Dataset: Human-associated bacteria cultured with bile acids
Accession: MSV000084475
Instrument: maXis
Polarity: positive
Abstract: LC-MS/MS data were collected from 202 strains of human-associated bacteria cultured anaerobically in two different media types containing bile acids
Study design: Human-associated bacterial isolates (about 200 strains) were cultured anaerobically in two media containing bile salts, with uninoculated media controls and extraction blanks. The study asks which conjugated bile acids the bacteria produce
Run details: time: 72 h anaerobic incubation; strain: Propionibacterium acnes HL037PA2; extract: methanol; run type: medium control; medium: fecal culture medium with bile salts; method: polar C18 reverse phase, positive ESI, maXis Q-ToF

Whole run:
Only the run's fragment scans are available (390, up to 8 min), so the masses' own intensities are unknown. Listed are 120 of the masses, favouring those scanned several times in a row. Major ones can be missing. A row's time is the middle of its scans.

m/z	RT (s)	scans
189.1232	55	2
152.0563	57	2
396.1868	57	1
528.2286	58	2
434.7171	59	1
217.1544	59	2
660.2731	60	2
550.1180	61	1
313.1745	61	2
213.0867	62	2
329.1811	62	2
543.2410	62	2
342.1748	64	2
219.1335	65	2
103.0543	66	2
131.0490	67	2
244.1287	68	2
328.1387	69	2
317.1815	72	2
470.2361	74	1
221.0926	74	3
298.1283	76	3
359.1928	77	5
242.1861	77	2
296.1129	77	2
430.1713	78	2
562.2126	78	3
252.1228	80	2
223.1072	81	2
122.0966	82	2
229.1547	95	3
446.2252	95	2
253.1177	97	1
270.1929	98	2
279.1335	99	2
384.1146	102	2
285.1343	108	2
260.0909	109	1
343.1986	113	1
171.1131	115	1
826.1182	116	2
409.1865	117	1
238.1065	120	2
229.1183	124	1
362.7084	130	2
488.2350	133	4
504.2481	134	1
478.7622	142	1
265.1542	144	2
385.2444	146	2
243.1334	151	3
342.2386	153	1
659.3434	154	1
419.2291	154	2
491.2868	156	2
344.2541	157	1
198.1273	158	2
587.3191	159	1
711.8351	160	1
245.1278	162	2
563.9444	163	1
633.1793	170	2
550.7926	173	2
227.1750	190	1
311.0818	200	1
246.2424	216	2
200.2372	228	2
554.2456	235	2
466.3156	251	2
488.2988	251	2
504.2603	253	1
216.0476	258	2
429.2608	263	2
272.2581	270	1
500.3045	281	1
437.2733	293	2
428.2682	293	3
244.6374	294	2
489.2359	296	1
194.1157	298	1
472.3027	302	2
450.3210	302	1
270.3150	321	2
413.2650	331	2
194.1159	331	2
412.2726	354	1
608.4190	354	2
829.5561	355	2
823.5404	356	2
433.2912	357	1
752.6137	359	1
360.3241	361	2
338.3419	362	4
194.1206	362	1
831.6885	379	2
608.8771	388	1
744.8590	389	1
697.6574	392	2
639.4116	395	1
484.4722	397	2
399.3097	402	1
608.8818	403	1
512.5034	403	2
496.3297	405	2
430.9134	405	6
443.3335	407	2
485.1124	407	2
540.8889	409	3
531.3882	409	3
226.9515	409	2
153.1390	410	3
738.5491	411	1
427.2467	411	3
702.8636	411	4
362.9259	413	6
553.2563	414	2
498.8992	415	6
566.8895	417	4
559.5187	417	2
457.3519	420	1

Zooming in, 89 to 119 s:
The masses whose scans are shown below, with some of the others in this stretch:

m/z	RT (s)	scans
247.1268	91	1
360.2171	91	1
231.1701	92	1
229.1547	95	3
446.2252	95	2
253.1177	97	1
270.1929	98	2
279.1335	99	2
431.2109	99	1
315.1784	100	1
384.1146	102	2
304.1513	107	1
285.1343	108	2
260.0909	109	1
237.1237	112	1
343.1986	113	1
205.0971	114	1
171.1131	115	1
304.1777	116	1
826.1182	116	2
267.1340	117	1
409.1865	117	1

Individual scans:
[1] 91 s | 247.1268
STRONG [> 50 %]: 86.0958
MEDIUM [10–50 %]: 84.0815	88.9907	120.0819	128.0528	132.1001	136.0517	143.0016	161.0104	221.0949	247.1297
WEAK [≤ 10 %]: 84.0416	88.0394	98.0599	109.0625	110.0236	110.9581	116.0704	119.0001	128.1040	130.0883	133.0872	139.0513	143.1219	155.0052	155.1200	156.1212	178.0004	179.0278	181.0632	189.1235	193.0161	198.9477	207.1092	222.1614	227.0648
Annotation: Low-mass fragments fit 116.0704 C5H10NO2+, 86.0958 C5H12N+, 84.0815 C5H10N+. Possible markers: 86.0958 (leucine or isoleucine immonium), 84.0815 (lysine or pipecolate immonium). No formula scored well. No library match.

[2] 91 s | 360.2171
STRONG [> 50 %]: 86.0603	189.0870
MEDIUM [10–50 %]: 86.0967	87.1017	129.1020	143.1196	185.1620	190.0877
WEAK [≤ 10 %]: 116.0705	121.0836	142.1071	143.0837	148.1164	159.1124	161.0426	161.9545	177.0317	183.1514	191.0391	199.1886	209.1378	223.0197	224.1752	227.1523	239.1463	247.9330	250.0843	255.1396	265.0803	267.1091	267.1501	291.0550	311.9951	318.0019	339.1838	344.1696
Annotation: Tentative composition C21H30NO4+. Much of the strong signal is not assigned to this ion.

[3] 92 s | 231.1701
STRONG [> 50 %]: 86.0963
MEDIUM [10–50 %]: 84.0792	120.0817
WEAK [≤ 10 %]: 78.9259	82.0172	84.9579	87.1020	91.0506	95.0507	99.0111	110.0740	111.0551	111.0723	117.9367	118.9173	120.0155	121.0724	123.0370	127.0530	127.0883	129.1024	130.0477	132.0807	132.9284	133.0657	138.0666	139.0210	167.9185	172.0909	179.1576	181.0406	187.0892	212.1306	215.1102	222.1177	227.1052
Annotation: Ion C11H23N2O3+, likely [M+H]+ of C11H22N2O3; structure open. Confidence 0.82. Likely class: Carboxylic acids and derivatives.
Assigned peaks: 86.0963 = C5H12N+ | 91.0506 = C2H7N2O2+ | 120.0817 = C8H10N+ | 129.1024 = C6H13N2O+ | 132.0807 = C9H10N+

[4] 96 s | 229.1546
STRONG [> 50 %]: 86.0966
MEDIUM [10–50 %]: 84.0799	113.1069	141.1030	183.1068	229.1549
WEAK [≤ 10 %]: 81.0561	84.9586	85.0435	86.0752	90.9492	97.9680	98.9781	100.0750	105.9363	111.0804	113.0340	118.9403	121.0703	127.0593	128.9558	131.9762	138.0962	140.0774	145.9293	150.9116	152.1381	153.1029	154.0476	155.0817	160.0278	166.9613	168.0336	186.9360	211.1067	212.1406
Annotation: Ion C11H21N2O3+, likely [M+H]+ of C11H20N2O3; structure open. Confidence 0.74. Likely class: Carboxylic acids and derivatives.
Assigned peaks: 84.0799 = C5H10N+ | 86.0966 = C5H12N+ | 100.0750 = C5H10NO+ | 111.0804 = C7H11O+ | 113.0340 = C4H5N2O2+ | 113.1069 = C6H13N2+ | 141.1030 = C7H13N2O+ loss of C4H8O2 | 153.1029 = C8H13N2O+ loss of C3H8O2 | 155.0817 = C7H11N2O2+ loss of C4H10O | 229.1549 = C11H21N2O3+ precursor

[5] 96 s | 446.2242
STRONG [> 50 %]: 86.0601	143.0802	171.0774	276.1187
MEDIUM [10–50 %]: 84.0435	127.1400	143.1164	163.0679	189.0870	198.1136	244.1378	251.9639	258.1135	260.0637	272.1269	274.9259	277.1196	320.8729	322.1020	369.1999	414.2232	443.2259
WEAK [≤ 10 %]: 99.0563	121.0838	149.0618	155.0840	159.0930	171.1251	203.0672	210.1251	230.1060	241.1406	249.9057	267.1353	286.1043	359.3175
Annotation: Ion C18H32N5O8+, likely [M+H]+ of C18H31N5O8; structure open. A better scan would help confirm this. Confidence 0.90.
Assigned peaks: 84.0435 = C4H6NO+ | 86.0601 = C4H8NO+ | 189.0870 = C7H13N2O4+ | 198.1136 = C10H16NO3+ | 203.0672 = C7H11N2O5+ | 241.1406 = C8H21N2O6+ | 258.1135 = C15H16NO3+ | 267.1353 = C13H19N2O4+ | 272.1269 = C16H18NO3+ | 276.1187 = C10H18N3O6+ | 286.1043 = C11H16N3O6+

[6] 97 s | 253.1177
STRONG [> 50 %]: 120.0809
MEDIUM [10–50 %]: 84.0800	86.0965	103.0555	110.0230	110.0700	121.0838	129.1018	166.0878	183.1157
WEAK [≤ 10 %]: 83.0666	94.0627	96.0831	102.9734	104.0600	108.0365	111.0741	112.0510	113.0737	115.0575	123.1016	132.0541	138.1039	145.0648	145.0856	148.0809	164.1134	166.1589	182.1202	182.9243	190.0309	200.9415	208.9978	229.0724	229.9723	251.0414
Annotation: Tentative composition C12H17N2O4+. Confidence 0.55. Likely class: Carboxylic acids and derivatives.
Assigned peaks: 84.0800 = C5H10N+ | 86.0965 = C5H12N+ | 110.0230 = C5H4NO2+ | 120.0809 = C8H10N+ | 129.1018 = C6H13N2O+ | 145.0648 = C10H9O+ | 145.0856 = C7H13O3+
Chance of each structure for C12H16N2O4 [M+H]+: Ser-phe, NC(CO)C(=O)NC(Cc1ccccc1)C(=O)O: 0.07 | H-Phe-Ser-OH, NC(Cc1ccccc1)C(=O)NC(CO)C(=O)O: 0.03 | something else: 0.90

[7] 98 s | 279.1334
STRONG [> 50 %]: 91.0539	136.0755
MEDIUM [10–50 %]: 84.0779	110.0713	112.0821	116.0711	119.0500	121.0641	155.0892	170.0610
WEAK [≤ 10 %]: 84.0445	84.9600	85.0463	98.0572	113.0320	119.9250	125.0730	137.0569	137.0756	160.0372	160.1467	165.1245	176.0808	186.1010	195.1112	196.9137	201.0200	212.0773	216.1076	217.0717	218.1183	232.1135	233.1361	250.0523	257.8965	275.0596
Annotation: Ion C14H19N2O4+, likely [M+H]+ of C14H18N2O4; structure open. Confidence 0.80. Likely class: Carboxylic acids and derivatives.
Assigned peaks: 84.0445 = C4H6NO+ | 91.0539 = C7H7+ | 116.0711 = C5H10NO2+ | 119.0500 = C8H7O+ | 121.0641 = C8H9O+ | 136.0755 = C8H10NO+ | 170.0610 = C11H8NO+ | 218.1183 = C13H16NO2+ loss of CH3NO2

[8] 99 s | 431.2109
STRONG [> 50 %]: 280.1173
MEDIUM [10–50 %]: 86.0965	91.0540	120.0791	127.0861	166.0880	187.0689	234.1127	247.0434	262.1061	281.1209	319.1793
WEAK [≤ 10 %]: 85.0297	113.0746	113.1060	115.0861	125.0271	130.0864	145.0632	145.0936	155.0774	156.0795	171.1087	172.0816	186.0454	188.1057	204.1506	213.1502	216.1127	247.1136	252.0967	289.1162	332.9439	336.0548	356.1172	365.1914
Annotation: Low-mass fragments fit 130.0864 C6H12NO2+, 115.0861 C5H11N2O+, 91.0540 C7H7+, 86.0965 C5H12N+. Possible markers: 91.0540 (benzyl or tropylium), 86.0965 (leucine or isoleucine immonium). No formula scored well. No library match.

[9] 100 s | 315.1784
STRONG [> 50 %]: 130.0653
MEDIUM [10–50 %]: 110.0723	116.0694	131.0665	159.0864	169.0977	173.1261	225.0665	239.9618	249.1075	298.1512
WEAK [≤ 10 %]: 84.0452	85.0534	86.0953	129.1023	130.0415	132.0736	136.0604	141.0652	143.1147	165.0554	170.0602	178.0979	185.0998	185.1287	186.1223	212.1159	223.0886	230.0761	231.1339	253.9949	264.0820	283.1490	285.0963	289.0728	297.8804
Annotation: Precursor loses NH3 to 298.1512. Low-mass fragments fit 141.0652 C6H9N2O2+, 130.0653 C9H8N+, 84.0452 C4H6NO+. Possible markers: 130.0653 (indole methylene). Ranked ion formulas (unconfirmed): C12H23N6O4+ 0.21. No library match.

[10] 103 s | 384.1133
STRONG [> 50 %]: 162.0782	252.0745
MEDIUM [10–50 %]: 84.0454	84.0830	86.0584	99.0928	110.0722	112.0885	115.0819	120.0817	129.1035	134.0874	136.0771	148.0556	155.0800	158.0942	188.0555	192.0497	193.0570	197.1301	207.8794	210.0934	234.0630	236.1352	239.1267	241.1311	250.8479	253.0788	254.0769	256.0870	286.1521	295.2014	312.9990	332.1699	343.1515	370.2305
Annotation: Tentatively S-N6-succinyladenosine, O=C(O)CC(Nc1ncnc2c1ncn2C1OC(CO)C(O)C1O)C(=O)O (C14H17N5O8, [M+H]+). Confidence 0.51.
Assigned peaks: 120.0817 = C8H10N+ | 155.0800 = C5H9N5O+• | 162.0782 = C7H8N5+ | 192.0497 = C6H10NO6+ | 193.0570 = C4H9N4O5+ | 234.0630 = C9H8N5O3+ | 239.1267 = C11H17N3O3+• | 252.0745 = C11H12N2O5+•
Chance of each structure for C14H17N5O8 [M+H]+: S-N6-succinyladenosine, O=C(O)CC(Nc1ncnc2c1ncn2C1OC(CO)C(O)C1O)C(=O)O: 0.51 | something else: 0.49

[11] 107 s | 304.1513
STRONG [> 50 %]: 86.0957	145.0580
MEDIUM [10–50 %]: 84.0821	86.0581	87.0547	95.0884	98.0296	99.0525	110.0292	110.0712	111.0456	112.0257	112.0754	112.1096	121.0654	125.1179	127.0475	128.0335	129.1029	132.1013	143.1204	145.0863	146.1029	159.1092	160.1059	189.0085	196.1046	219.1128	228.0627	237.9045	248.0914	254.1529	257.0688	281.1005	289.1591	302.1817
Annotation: Ion formula C12H22N3O6+; adduct and structure open. A better scan would help confirm this.

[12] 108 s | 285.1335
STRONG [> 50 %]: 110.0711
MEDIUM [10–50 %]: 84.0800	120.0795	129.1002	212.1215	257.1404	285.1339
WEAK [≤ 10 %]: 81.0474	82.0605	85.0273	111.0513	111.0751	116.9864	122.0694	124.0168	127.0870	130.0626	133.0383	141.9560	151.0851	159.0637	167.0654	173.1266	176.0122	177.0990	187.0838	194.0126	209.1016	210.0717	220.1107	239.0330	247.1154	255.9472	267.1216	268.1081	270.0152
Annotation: Ion C15H17N4O2+, likely [M+H]+ of C15H16N4O2; structure open. A better scan would help confirm this. Confidence 0.73.
Assigned peaks: 84.0800 = C5H10N+ | 110.0711 = C5H8N3+ | 127.0870 = C6H11N2O+ | 257.1404 = C14H17N4O+ loss of CO | 268.1081 = C15H14N3O2+ loss of NH3 | 285.1339 = C15H17N4O2+ precursor
Chance of each structure for C15H16N4O2 [M+H]+: CYCLO(-HIS-PHE), O=C1NC(Cc2cnc[nH]2)C(=O)NC1Cc1ccccc1: 0.28 | something else: 0.72

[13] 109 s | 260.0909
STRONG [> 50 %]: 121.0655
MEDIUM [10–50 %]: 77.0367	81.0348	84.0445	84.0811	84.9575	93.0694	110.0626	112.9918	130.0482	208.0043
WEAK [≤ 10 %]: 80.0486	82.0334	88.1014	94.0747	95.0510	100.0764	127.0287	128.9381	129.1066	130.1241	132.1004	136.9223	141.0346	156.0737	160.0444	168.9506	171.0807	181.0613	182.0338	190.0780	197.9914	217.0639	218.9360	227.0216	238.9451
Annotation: Ion C14H14NO4+, likely [M+H]+ of C14H13NO4; structure open. A better scan would help confirm this. Confidence 0.74.
Assigned peaks: 80.0486 = C5H6N+ | 84.0445 = C4H6NO+ | 93.0694 = C7H9+ | 121.0655 = C8H9O+ | 171.0807 = C12H11O+ loss of C2H3NO3

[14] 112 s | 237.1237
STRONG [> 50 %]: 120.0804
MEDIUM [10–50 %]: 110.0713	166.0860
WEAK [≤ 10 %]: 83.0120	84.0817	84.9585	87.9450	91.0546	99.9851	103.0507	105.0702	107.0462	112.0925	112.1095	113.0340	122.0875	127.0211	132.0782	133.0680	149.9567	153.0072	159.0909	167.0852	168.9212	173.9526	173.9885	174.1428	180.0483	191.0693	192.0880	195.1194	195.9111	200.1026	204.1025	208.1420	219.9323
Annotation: Ion C12H17N2O3+, likely [M+H]+ of C12H16N2O3; structure open. Confidence 0.82. Likely class: Carboxylic acids and derivatives.
Assigned peaks: 83.0120 = C4H3O2+ | 84.0817 = C5H10N+ | 103.0507 = C3H7N2O2+ | 105.0702 = C8H9+ | 113.0340 = C4H5N2O2+ | 120.0804 = C8H10N+ | 166.0860 = C9H12NO2+ loss of C3H5NO | 191.0693 = C11H11O3+ loss of CH6N2
Chance of each structure for C12H16N2O3 [M+H]+: beta-Ala-Phe, NCCC(=O)NC(Cc1ccccc1)C(=O)O: 0.22 | Ala-phe, CC(N)C(=O)NC(Cc1ccccc1)C(=O)O: 0.20 | something else: 0.58

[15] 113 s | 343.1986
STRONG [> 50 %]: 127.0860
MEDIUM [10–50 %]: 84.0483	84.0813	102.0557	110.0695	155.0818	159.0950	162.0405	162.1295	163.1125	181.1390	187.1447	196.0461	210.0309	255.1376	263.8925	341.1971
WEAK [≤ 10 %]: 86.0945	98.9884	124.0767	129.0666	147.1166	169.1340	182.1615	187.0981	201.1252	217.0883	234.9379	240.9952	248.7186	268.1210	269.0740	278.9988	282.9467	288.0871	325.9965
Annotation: Tentative composition C15H27N4O5+. A better scan would help confirm this. Confidence 0.75.
Assigned peaks: 84.0813 = C5H10N+ | 102.0557 = C4H8NO2+ | 127.0860 = C6H11N2O+ | 129.0666 = C5H9N2O2+ | 147.1166 = C11H15+ | 155.0818 = C7H11N2O2+ | 162.0405 = C5H8NO5+ | 163.1125 = C11H15O+ | 169.1340 = C9H17N2O+ | 187.0981 = C10H11N4+ | 187.1447 = C9H19N2O2+ | 255.1376 = C15H17N3O+•

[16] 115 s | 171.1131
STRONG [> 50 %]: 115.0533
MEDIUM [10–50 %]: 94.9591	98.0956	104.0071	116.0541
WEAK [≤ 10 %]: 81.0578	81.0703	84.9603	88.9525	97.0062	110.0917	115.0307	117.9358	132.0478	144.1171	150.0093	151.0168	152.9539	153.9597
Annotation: Tentative composition C8H15N2O2+. Much of the strong signal is not assigned to this ion.

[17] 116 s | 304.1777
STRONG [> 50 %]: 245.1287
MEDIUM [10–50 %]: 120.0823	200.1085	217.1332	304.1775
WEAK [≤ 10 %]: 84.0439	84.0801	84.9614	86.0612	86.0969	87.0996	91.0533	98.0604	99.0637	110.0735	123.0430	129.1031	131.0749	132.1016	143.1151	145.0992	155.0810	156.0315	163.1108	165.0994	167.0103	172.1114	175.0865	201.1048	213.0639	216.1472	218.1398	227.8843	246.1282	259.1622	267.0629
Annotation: [M+H]+ of C15H21N5O2; probably N=C(N)NCCCC1NC(=O)C(Cc2ccccc2)NC1=O or a near isomer. Confidence 0.76. Likely class: Carboxylic acids and derivatives.
Assigned peaks: 84.0439 = C4H6NO+ | 84.0801 = C5H10N+ | 86.0969 = C5H12N+ | 91.0533 = C7H7+ | 98.0604 = C5H8NO+ | 129.1031 = C6H13N2O+ | 172.1114 = C12H14N+ | 175.0865 = C10H11N2O+ | 217.1332 = C13H17N2O+ loss of C2H5N3O | 218.1398 = C11H16N5+ loss of C4H6O2 | 245.1287 = C14H17N2O2+ loss of CH5N3 | 304.1775 = C15H22N5O2+ precursor

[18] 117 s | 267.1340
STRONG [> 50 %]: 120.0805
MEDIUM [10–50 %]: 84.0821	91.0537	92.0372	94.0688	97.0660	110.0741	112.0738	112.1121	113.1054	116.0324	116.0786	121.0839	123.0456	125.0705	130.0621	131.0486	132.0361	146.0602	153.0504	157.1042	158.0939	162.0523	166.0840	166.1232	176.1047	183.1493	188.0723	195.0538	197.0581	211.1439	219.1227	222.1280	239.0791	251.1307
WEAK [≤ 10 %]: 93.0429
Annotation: Tentative composition C13H19N2O4+. Confidence 0.55.
Assigned peaks: 91.0537 = C7H7+ | 92.0372 = C5H4N2+• | 112.1121 = C7H14N+ | 120.0805 = C8H10N+ | 125.0705 = C6H9N2O+ | 131.0486 = C9H7O+ | 146.0602 = C9H8NO+ | 166.1232 = C10H16NO+ | 183.1493 = C10H19N2O+ loss of C3O3 | 211.1439 = C11H19N2O2+ loss of C2O2
Chance of each structure for C13H18N2O4 [M+H]+: H-Thr-Phe-OH, CC(O)C(N)C(=O)NC(Cc1ccccc1)C(=O)O: 0.07 | O=C(CNCCO)NC(Cc1ccccc1)C(=O)O (in silico): 0.04 | something else: 0.89

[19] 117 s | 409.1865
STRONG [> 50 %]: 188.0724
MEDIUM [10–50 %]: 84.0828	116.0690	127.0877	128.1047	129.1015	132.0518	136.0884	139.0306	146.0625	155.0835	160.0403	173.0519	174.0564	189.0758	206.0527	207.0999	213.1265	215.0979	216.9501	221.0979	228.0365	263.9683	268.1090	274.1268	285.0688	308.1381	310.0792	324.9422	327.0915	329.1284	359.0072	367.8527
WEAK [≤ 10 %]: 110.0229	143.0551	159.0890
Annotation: Ion formula C22H25N4O4+; adduct and structure open. A better scan would help confirm this.

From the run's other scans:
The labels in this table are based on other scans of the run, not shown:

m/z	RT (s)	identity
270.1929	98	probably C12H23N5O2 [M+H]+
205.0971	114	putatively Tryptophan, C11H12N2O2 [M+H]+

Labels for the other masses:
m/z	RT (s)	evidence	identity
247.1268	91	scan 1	unknown
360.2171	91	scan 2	tentatively C21H30NO4+ (the spectrum may be mixed)
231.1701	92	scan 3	probably C11H22N2O3 [M+H]+
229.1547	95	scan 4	probably C11H20N2O3 [M+H]+
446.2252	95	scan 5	probably C18H31N5O8 [M+H]+
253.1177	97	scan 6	tentatively C12H17N2O4+
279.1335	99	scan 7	probably C14H18N2O4 [M+H]+
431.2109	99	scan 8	unknown
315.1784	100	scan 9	unknown
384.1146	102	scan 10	tentatively S-N6-succinyladenosine, C14H17N5O8 [M+H]+
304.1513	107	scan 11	probably C12H22N3O6+
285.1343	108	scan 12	probably C15H16N4O2 [M+H]+
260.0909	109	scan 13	probably C14H13NO4 [M+H]+
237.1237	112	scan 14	probably C12H16N2O3 [M+H]+
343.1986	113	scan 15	tentatively C15H27N4O5+
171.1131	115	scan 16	tentatively C8H15N2O2+ (the spectrum may be mixed)
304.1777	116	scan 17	likely N=C(N)NCCCC1NC(=O)C(Cc2ccccc2)NC1=O or an isomer, C15H21N5O2 [M+H]+
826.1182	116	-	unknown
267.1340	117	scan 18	tentatively C13H19N2O4+
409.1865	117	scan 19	probably C22H25N4O4+